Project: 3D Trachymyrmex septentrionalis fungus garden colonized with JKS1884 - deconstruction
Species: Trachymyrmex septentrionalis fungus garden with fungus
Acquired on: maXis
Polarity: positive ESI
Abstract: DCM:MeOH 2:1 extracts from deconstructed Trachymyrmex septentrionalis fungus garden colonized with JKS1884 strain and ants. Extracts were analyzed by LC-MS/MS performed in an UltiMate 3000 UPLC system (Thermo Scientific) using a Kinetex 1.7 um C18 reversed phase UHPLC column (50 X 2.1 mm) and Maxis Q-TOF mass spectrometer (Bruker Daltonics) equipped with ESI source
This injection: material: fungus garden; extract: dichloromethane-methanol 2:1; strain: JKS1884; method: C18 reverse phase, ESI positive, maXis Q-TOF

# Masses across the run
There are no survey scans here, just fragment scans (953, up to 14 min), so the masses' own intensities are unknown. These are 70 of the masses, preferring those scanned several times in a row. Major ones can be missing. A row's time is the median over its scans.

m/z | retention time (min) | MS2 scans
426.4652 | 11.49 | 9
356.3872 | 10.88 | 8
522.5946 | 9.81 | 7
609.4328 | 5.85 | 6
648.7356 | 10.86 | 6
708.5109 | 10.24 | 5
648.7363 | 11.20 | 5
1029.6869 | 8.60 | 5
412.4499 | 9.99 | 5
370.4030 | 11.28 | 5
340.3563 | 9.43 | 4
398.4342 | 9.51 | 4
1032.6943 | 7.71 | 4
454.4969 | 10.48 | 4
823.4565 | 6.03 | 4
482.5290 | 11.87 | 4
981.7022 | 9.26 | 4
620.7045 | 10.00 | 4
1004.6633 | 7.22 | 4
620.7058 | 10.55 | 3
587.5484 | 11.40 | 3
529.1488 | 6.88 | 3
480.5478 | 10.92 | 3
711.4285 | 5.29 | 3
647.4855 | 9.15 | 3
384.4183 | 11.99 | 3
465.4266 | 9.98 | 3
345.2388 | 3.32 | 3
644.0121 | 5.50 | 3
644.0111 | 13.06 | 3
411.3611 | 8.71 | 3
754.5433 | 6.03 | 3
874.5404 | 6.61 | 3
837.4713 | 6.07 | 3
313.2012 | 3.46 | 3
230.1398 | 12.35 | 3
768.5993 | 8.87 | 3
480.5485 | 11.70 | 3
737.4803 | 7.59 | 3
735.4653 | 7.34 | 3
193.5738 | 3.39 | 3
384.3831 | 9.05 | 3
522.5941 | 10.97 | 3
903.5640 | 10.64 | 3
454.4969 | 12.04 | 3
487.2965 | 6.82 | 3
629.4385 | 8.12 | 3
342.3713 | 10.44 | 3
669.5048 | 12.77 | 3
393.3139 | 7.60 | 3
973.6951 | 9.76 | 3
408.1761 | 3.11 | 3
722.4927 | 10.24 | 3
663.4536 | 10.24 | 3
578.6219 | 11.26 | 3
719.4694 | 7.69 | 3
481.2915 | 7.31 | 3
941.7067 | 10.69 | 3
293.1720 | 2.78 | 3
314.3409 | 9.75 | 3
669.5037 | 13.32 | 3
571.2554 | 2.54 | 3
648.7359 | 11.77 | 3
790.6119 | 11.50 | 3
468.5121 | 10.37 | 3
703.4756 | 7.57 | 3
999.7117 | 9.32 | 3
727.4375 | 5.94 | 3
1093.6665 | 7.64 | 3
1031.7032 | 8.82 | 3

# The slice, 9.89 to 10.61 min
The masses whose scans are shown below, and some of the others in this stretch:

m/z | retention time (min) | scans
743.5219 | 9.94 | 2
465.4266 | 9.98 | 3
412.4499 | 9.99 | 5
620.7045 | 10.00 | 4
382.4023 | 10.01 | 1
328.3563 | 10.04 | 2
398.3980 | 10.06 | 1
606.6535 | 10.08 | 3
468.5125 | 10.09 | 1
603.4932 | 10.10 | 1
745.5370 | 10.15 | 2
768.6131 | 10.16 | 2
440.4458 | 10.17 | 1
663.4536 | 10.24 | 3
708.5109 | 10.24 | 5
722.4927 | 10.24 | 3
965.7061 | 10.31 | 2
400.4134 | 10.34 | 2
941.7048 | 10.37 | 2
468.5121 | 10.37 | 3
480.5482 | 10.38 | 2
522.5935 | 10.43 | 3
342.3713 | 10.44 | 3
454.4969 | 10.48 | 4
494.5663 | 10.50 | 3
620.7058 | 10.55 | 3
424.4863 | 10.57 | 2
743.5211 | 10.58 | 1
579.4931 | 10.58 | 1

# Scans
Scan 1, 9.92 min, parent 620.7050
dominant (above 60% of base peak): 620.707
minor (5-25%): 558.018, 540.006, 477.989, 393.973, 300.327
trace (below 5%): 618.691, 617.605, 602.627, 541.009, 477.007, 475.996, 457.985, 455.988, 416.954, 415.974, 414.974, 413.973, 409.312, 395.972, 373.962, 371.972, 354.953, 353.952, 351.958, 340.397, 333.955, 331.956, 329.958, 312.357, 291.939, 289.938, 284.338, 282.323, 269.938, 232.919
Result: Reads as inorganic or metal-containing ion.

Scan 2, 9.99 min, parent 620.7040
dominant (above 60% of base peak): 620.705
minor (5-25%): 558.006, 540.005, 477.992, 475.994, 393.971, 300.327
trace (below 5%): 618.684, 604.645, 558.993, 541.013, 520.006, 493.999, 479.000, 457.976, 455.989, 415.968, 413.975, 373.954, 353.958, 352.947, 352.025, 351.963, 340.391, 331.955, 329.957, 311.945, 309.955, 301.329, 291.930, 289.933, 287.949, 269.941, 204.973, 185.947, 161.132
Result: Reads as inorganic or metal-containing ion.

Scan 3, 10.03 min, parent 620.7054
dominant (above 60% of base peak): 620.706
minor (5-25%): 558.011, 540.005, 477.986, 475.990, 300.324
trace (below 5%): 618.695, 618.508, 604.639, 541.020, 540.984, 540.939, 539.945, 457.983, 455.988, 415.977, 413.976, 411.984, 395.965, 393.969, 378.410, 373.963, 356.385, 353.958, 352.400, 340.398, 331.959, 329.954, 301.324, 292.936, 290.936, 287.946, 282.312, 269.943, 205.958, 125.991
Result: Reads as inorganic or metal-containing ion.

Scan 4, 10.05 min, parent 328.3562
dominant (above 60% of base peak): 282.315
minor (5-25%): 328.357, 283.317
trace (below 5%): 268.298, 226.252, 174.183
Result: Neutral losses: C2H6O to 282.315. Ion C21H46NO+, likely [M+H]+ of C21H45NO; structure open. This scan alone may not settle the call.

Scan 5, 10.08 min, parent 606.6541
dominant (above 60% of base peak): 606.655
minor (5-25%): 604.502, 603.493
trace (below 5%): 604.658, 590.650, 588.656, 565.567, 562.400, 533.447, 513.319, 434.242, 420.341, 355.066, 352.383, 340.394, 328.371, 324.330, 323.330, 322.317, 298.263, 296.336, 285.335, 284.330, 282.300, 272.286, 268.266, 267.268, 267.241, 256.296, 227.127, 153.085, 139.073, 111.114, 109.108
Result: Reads as siloxane background ion. This scan alone may not settle the call.

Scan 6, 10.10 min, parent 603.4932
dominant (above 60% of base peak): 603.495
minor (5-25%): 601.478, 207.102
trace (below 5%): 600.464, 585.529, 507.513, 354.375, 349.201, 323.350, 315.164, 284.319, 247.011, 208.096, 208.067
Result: Ranked ion formulas (unconfirmed): C33H67N2O7+ 0.10.

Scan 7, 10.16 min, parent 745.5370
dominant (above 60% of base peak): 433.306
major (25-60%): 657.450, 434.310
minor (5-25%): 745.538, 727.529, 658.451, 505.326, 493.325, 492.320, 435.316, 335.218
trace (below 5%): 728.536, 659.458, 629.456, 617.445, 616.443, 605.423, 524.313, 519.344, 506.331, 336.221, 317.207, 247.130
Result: Best formula C42H65FN10O as [M+H]+; not identified further.

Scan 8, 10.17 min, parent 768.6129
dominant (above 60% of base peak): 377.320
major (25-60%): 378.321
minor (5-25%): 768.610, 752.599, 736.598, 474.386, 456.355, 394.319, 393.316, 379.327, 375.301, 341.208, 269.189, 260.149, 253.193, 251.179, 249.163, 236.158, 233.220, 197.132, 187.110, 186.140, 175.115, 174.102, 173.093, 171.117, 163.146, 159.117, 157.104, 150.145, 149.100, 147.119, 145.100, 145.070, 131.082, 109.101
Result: Tentative composition C48H82NO6+.

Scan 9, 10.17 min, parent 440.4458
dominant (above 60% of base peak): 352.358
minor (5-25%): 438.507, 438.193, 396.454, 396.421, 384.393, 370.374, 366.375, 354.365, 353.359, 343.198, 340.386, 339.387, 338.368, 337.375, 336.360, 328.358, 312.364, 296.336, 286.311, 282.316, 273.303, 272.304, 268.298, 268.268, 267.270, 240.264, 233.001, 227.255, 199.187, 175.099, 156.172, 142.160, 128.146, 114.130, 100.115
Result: Fragment formulas: 396.421 C26H54NO+, 366.375 C24H48NO+, 352.358 C23H46NO+, 328.358 C21H46NO+, 286.311 C18H40NO+, 282.316 C19H40N+. Tentative composition C28H58NO2+.

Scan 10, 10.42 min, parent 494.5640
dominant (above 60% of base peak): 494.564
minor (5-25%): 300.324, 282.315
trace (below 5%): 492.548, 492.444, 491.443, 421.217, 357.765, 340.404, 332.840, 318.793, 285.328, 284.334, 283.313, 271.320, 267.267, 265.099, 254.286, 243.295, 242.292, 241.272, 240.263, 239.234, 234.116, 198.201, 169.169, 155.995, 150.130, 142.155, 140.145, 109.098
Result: Tentative composition C34H72N+.

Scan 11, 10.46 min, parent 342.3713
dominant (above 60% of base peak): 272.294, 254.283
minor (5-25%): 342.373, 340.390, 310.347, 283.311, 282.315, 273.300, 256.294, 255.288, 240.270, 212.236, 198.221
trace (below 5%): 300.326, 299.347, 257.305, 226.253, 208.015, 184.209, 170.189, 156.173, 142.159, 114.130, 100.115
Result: Neutral losses: CH4O to 310.347. Ranked ion formulas (unconfirmed): C22H48NO+ 0.58. Top candidate: [M+H]+ of C22H47NO.

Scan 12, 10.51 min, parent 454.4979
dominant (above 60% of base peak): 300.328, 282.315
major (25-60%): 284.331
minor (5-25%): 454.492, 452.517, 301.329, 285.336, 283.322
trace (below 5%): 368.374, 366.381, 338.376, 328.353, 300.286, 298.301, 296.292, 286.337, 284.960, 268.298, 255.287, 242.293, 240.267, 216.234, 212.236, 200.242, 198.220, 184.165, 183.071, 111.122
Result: Tentative composition C30H64NO+. This scan alone may not settle the call.

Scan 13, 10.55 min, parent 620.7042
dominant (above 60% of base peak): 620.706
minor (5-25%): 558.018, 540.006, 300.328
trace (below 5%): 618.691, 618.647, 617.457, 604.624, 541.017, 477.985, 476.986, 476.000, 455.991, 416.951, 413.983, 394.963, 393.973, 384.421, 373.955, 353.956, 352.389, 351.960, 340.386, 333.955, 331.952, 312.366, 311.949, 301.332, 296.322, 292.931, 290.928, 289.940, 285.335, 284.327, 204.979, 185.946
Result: Reads as inorganic or metal-containing ion. This scan alone may not settle the call.

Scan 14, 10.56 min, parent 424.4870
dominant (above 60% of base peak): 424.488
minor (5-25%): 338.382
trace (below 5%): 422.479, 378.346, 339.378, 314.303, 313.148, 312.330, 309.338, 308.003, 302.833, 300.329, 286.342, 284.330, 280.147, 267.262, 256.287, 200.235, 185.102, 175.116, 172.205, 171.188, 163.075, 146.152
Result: Tentative composition C29H62N+.

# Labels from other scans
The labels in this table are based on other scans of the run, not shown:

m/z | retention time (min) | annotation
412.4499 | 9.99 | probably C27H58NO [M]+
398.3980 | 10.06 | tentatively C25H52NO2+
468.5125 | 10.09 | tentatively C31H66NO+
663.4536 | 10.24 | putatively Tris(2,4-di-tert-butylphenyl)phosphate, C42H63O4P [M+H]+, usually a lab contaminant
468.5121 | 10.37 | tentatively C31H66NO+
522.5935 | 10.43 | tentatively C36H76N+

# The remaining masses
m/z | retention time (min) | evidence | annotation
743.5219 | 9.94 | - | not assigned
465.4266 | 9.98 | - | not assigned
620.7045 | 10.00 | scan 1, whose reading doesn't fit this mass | not assigned
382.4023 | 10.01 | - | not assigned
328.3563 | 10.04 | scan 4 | probably C21H45NO [M+H]+
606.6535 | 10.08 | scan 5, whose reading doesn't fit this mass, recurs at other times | not assigned (perhaps background, or a peak's tail)
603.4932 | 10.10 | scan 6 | not assigned
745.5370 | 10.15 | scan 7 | probably C42H65FN10O [M+H]+
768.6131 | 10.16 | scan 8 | tentatively C48H82NO6+
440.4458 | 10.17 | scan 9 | tentatively C28H58NO2+
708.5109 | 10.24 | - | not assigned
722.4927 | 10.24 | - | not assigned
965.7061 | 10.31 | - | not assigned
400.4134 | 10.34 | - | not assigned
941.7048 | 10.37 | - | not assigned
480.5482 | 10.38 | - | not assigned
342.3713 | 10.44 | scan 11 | not assigned
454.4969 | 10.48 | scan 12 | tentatively C30H64NO+
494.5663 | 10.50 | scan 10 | tentatively C34H72N+
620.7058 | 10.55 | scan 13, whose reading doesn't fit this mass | not assigned
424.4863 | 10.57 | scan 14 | tentatively C29H62N+
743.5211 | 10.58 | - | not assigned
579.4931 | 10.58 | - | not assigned